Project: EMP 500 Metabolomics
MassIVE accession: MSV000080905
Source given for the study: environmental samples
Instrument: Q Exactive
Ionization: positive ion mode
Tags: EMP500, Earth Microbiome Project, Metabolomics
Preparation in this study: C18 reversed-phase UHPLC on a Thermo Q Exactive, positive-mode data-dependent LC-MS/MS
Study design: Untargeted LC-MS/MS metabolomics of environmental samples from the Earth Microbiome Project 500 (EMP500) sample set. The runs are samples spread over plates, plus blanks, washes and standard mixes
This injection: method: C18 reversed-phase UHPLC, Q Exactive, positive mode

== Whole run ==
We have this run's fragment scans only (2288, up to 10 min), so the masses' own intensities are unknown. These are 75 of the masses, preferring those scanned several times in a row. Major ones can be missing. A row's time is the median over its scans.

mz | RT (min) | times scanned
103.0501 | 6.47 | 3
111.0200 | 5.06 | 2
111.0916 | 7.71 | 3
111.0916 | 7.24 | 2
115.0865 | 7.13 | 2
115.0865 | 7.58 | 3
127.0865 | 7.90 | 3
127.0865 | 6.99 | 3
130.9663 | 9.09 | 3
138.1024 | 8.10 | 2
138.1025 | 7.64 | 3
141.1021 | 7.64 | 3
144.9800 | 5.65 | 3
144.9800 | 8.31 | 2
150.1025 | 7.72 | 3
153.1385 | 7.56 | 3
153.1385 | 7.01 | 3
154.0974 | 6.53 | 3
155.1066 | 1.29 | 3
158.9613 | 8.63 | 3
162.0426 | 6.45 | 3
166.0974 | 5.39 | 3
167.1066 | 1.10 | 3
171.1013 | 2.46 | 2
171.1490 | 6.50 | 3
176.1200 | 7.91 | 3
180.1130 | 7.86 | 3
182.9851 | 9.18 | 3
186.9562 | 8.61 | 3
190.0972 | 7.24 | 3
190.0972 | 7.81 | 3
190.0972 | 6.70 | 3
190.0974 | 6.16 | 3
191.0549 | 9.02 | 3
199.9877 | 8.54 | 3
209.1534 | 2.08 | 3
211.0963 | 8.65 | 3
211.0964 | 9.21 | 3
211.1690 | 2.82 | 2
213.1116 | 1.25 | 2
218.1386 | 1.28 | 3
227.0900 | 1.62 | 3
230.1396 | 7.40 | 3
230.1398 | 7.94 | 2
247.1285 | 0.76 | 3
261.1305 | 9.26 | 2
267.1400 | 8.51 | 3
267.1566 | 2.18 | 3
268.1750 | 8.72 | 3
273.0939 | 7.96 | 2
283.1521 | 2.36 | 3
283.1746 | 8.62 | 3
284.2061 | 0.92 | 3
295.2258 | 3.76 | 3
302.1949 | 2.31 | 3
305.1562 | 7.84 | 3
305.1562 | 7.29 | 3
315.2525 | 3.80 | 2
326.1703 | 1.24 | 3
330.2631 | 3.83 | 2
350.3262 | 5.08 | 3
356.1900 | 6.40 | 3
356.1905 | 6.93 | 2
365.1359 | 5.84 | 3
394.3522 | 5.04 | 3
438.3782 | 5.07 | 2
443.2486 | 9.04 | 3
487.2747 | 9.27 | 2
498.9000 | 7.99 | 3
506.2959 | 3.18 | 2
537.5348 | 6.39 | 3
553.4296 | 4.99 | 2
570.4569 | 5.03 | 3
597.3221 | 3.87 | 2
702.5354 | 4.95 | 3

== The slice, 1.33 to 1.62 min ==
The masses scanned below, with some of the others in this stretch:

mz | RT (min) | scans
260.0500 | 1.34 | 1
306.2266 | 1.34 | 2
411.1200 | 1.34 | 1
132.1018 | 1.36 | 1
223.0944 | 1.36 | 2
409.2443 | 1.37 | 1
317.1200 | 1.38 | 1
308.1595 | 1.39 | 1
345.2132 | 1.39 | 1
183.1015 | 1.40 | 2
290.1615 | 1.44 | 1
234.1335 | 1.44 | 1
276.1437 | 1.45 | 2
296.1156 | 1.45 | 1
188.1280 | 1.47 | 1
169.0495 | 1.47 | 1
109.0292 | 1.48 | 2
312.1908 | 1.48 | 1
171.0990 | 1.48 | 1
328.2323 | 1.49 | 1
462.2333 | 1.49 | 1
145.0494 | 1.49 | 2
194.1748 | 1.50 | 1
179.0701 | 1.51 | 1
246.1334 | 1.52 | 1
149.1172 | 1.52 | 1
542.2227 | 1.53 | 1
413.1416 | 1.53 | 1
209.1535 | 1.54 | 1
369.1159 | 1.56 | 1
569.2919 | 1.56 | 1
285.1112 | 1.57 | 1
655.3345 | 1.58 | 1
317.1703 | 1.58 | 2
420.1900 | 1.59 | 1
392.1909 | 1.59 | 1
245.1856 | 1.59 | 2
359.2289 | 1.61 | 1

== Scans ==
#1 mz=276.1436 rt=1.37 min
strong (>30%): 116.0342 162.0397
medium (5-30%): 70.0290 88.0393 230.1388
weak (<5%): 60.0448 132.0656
Ion formula probably C12H22NO6+. Estimated probability 0.69.
Peak formulas, by exact mass:
  230.1388 C11H20NO4+ loss of CH2O2
  162.0397 C5H8NO5+ loss of C7H14O
  116.0342 C4H6NO3+ loss of C8H16O3
  88.0393 C3H6NO2+ loss of C9H16O4
  70.0290 C3H4NO+
  60.0448 C2H6NO+

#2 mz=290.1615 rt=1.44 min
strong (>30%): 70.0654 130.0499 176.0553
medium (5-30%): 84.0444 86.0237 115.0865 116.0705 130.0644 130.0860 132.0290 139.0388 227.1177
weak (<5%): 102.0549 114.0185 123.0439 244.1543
Fragments with one fitting formula: 130.0860 C6H12NO2+, 130.0499 C5H8NO3+, 116.0705 C5H10NO2+, 115.0865 C5H11N2O+, 86.0237 C3H4NO2+, 84.0444 C4H6NO+, 70.0654 C4H8N+. Possible markers: 70.0654 (proline immonium).

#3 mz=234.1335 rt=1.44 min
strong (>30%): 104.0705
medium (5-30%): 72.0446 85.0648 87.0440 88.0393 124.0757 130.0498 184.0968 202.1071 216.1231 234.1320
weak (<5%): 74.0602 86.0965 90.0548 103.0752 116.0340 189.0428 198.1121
[M+H]+ of C10H19NO5; best candidate, uncertain: Methyl pantothenate, COC(=O)CCNC(=O)C(O)C(C)(C)CO. Estimated probability 0.64.
Peak formulas, by exact mass:
  234.1320 C10H20NO5+ precursor
  216.1231 C10H18NO4+ loss of H2O
  202.1071 C9H16NO4+ loss of CH4O
  198.1121 C10H16NO3+ loss of 2 H2O
  184.0968 C9H14NO3+
  130.0498 C5H8NO3+ loss of C5H12O2
  124.0757 C7H10NO+
  116.0340 C4H6NO3+ loss of C6H14O2
  104.0705 C4H10NO2+ loss of C6H10O3
  103.0752 C5H11O2+ loss of C5H9NO3
  88.0393 C3H6NO2+ loss of C7H14O3
  87.0440 C4H7O2+ loss of C6H13NO3
  85.0648 C5H9O+ loss of C5H11NO4
  72.0446 C3H6NO+ loss of C7H14O4
Ranked candidates for C10H19NO5 [M+H]+:
  Methyl pantothenate, COC(=O)CCNC(=O)C(O)C(C)(C)CO (0.64)
  something else (0.36)

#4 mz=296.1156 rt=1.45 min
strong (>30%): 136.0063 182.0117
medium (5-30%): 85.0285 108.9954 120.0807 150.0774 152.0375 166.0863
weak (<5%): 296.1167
C11H22NO6S+; most likely C11H21NO6S as [M+H]+. No structure assigned. Estimated probability 0.86. Class: Carboxylic acids and derivatives.
Peak formulas, by exact mass:
  296.1167 C11H22NO6S+ precursor
  182.0117 C4H8NO5S+ loss of C7H14O
  166.0863 C9H12NO2+
  152.0375 C4H10NO3S+ loss of C7H12O3
  136.0063 C3H6NO3S+ loss of C8H16O3
  120.0807 C8H10N+
  108.9954 C2H5O3S+ loss of C9H17NO3
  85.0285 C4H5O2+
Ranked candidates for C11H21NO6S [M+H]+:
  CCCCCC(=O)CC(NCCS(=O)(=O)O)C(=O)O (in silico) (0.19)
  something else (0.81)

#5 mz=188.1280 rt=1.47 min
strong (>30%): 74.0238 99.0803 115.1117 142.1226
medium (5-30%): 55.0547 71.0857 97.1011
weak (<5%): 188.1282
[M+H]+ of C9H17NO3; best candidate, uncertain: 2-amino-4-oxononanoic acid, CCCCCC(=O)CC(N)C(=O)O. Estimated probability 0.70.
Peak formulas, by exact mass:
  188.1282 C9H18NO3+ precursor
  142.1226 C8H16NO+ loss of CH2O2
  115.1117 C7H15O+ loss of C2H3NO2
  99.0803 C6H11O+ loss of C3H7NO2
  97.1011 C7H13+ loss of C2H5NO3
  74.0238 C2H4NO2+ loss of C7H14O
  71.0857 C5H11+ loss of C4H7NO3
  55.0547 C4H7+ loss of C5H11NO3
Ranked candidates for C9H17NO3 [M+H]+:
  2-amino-4-oxononanoic acid, CCCCCC(=O)CC(N)C(=O)O (0.70)
  something else (0.30)

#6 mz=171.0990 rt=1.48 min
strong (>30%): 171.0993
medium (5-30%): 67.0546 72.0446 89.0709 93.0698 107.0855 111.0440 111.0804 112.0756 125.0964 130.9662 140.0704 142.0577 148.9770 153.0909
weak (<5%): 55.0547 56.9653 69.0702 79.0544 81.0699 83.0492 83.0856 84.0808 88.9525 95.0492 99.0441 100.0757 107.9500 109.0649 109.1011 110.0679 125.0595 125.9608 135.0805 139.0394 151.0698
Fragments with one fitting formula: 140.0704 C7H10NO2+, 125.0595 C7H9O2+, 112.0756 C6H10NO+, 111.0440 C6H7O2+, 100.0757 C5H10NO+, 99.0441 C5H7O2+, 95.0492 C6H7O+.

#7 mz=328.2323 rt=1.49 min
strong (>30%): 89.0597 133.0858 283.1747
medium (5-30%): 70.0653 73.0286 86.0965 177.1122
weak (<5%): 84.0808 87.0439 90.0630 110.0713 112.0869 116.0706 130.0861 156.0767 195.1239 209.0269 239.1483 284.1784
[M+NH4]+ of C14H30O7; best candidate, uncertain: CCOCCOCCOCCOCCOCCOCCO. Estimated probability 0.60. Class: Organooxygen compounds.
Peak formulas, by exact mass:
  283.1747 C12H27O7+ loss of C2H7N
  177.1122 C8H17O4+
  133.0858 C6H13O3+
  89.0597 C4H9O2+
  73.0286 C3H5O2+
Ranked candidates for C14H30O7 [M+NH4]+:
  CCOCCOCCOCCOCCOCCOCCO (0.60)
  something else (0.40)

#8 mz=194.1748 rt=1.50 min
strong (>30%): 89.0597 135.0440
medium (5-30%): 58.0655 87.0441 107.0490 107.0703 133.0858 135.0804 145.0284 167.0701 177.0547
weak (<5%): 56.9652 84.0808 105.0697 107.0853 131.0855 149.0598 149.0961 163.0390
Ion formula probably C9H24NO3+. This spectrum alone may not be enough to confirm it. Estimated probability 0.52.
Peak formulas, by exact mass:
  107.0703 C4H11O3+ loss of C5H13N
  89.0597 C4H9O2+
  87.0441 C4H7O2+

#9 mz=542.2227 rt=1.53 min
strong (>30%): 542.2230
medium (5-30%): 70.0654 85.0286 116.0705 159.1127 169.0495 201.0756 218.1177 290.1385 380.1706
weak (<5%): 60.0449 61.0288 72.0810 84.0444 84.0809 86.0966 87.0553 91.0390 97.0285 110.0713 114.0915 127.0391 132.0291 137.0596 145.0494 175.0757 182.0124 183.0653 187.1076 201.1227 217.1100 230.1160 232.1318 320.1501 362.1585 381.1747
Mass differences fit C6H10O5 to 380.1706, C12H20O10 to 218.1177. Fragments with one fitting formula: 169.0495 C8H9O4+, 159.1127 C7H15N2O2+, 145.0494 C6H9O4+, 127.0391 C6H7O3+, 116.0705 C5H10NO2+, 114.0915 C6H12NO+, 110.0713 C5H8N3+, 97.0285 C5H5O2+, 91.0390 C3H7O3+, 87.0553 C3H7N2O+, 86.0966 C5H12N+, 85.0286 C4H5O2+, 84.0809 C5H10N+, 84.0444 C4H6NO+, 72.0810 C4H10N+, 70.0654 C4H8N+, 61.0288 C2H5O2+, 60.0449 C2H6NO+. Possible markers: 86.0966 (leucine or isoleucine immonium), 84.0809 (lysine or pipecolate immonium), 70.0654 (proline immonium).

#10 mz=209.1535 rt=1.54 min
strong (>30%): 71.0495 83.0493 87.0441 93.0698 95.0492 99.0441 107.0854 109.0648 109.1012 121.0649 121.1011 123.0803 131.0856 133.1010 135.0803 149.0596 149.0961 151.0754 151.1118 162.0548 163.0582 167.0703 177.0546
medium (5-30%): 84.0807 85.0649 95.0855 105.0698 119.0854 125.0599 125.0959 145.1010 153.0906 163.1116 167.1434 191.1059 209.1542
Mass differences fit C2H2O to 167.1434, C2H6O to 163.1116, C4H8 to 153.0906. Fragments with one fitting formula: 167.1434 C11H19O+, 163.1116 C11H15O+, 151.1118 C10H15O+, 149.0961 C10H13O+, 135.0803 C9H11O+, 133.1010 C10H13+, 125.0959 C8H13O+, 125.0599 C7H9O2+, 123.0803 C8H11O+, 121.1011 C9H13+, 121.0649 C8H9O+, 119.0854 C9H11+, 109.1012 C8H13+, 109.0648 C7H9O+, 107.0854 C8H11+, 105.0698 C8H9+, 99.0441 C5H7O2+, 95.0855 C7H11+, 95.0492 C6H7O+, 93.0698 C7H9+, 87.0441 C4H7O2+, 85.0649 C5H9O+, 83.0493 C5H7O+, 71.0495 C4H7O+.

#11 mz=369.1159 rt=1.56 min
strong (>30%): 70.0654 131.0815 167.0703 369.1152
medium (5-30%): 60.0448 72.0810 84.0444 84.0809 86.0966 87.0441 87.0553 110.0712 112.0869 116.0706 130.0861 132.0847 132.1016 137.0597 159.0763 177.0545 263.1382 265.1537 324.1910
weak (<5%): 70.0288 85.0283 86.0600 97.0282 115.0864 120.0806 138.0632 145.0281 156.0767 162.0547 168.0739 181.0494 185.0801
Fragments with one fitting formula: 159.0763 C6H11N2O3+, 132.1016 C6H14NO2+, 131.0815 C5H11N2O2+, 130.0861 C6H12NO2+, 120.0806 C8H10N+, 116.0706 C5H10NO2+, 112.0869 C5H10N3+, 110.0712 C5H8N3+, 97.0282 C5H5O2+, 87.0553 C3H7N2O+, 87.0441 C4H7O2+, 86.0966 C5H12N+, 86.0600 C4H8NO+, 85.0283 C4H5O2+, 84.0809 C5H10N+, 84.0444 C4H6NO+, 72.0810 C4H10N+, 70.0654 C4H8N+, 70.0288 C3H4NO+, 60.0448 C2H6NO+. Possible markers: 86.0966 (leucine or isoleucine immonium), 84.0809 (lysine or pipecolate immonium), 70.0654 (proline immonium).

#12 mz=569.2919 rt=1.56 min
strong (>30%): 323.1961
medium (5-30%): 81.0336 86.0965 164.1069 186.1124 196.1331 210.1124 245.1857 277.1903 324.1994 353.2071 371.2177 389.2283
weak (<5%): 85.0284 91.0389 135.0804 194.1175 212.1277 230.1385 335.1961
Mass differences fit C12H20O10 to 245.1857. Fragments with one fitting formula: 164.1069 C10H14NO+, 86.0965 C5H12N+, 81.0336 C5H5O+. Possible markers: 86.0965 (leucine or isoleucine immonium).

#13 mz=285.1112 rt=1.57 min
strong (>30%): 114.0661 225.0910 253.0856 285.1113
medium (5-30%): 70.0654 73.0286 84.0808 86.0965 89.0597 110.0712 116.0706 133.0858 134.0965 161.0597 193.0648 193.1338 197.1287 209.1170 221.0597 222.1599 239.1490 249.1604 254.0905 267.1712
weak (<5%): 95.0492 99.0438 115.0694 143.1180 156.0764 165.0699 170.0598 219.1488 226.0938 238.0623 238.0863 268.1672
Mass differences fit CH4O to 253.0856, C2H4O2 to 225.0910. Fragments with one fitting formula: 134.0965 C9H12N+, 133.0858 C6H13O3+, 116.0706 C5H10NO2+, 114.0661 C4H8N3O+, 110.0712 C5H8N3+, 89.0597 C4H9O2+, 86.0965 C5H12N+, 84.0808 C5H10N+, 73.0286 C3H5O2+, 70.0654 C4H8N+. Possible markers: 89.0597 (polyethylene glycol unit).

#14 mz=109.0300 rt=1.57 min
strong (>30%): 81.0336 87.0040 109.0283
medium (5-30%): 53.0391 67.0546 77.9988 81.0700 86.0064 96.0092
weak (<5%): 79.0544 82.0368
C6H5O2+; most likely C6H4O2 as [M+H]+. No structure assigned. Estimated probability 0.80.
Peak formulas, by exact mass:
  109.0283 C6H5O2+ precursor
  81.0336 C5H5O+ loss of CO
  53.0391 C4H5+ loss of C2O2
Ranked candidates for C6H4O2 [M+H]+:
  1,4-benzoquinone, O=C1C=CC(=O)C=C1 (0.30)
  1,2-Benzoquinone, O=C1C=CC=CC1=O (0.07)
  7-oxabicyclo[2.2.1]hepta-3,5-dien-2-one, O=C1C=C2C=CC1O2 (0.04)
  something else (0.59)

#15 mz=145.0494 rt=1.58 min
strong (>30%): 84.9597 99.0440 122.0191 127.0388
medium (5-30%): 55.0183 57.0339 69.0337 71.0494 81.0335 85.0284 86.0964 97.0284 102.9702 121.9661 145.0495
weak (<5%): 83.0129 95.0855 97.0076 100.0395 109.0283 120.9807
Ion formula probably C6H9O4+. Estimated probability 0.88.
Peak formulas, by exact mass:
  145.0495 C6H9O4+ precursor
  127.0388 C6H7O3+ loss of H2O
  99.0440 C5H7O2+ loss of CH2O2
  97.0284 C5H5O2+ loss of CH4O2
  85.0284 C4H5O2+ loss of C2H4O2
  81.0335 C5H5O+ loss of CH2O2 + H2O
  71.0494 C4H7O+ loss of C2H2O3
  69.0337 C4H5O+ loss of C2H4O3
  57.0339 C3H5O+ loss of C3H4O3
  55.0183 C3H3O+ loss of C3H6O3

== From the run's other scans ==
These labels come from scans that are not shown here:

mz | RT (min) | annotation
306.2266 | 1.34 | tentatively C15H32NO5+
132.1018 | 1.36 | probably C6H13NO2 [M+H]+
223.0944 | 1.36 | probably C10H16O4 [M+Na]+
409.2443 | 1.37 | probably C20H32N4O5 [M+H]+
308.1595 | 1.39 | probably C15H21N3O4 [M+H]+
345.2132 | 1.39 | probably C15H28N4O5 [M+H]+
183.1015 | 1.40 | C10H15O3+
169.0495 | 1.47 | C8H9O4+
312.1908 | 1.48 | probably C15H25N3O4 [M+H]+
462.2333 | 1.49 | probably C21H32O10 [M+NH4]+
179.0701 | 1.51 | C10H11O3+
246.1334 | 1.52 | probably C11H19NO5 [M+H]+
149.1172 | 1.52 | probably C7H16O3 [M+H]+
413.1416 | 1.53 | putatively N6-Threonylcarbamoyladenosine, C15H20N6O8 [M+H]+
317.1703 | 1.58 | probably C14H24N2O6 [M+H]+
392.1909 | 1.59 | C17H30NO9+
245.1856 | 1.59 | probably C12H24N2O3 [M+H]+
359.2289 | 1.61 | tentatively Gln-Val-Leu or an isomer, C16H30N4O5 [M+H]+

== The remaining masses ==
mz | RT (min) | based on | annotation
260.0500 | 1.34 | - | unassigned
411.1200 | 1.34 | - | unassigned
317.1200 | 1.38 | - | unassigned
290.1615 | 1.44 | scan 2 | unassigned
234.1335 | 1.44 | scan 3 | tentatively Methyl pantothenate, C10H19NO5 [M+H]+
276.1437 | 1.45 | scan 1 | tentatively C12H22NO6+
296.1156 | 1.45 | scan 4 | probably C11H21NO6S [M+H]+
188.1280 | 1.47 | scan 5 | tentatively 2-amino-4-oxononanoic acid, C9H17NO3 [M+H]+
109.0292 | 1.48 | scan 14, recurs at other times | probably C6H4O2 [M+H]+ (perhaps background, or a peak's tail)
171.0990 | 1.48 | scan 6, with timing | probably [M+Na]+ of the molecule that gives 149.1172 (C7H16O3)
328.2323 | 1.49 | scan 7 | tentatively CCOCCOCCOCCOCCOCCOCCO, C14H30O7 [M+NH4]+, usually a lab contaminant
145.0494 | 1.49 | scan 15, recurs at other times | tentatively C6H9O4+ (perhaps background, or a peak's tail)
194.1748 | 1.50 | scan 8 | tentatively C9H24NO3+
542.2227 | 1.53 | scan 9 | unassigned
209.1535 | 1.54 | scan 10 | unassigned
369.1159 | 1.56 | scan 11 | unassigned
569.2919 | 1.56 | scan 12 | unassigned
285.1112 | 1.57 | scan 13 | unassigned
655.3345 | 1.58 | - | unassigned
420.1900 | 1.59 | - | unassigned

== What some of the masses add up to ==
- At 1.52 min, 2 masses probably come from one molecule, C7H16O3: 149.1172 [M+H]+ and 171.0990 [M+Na]+.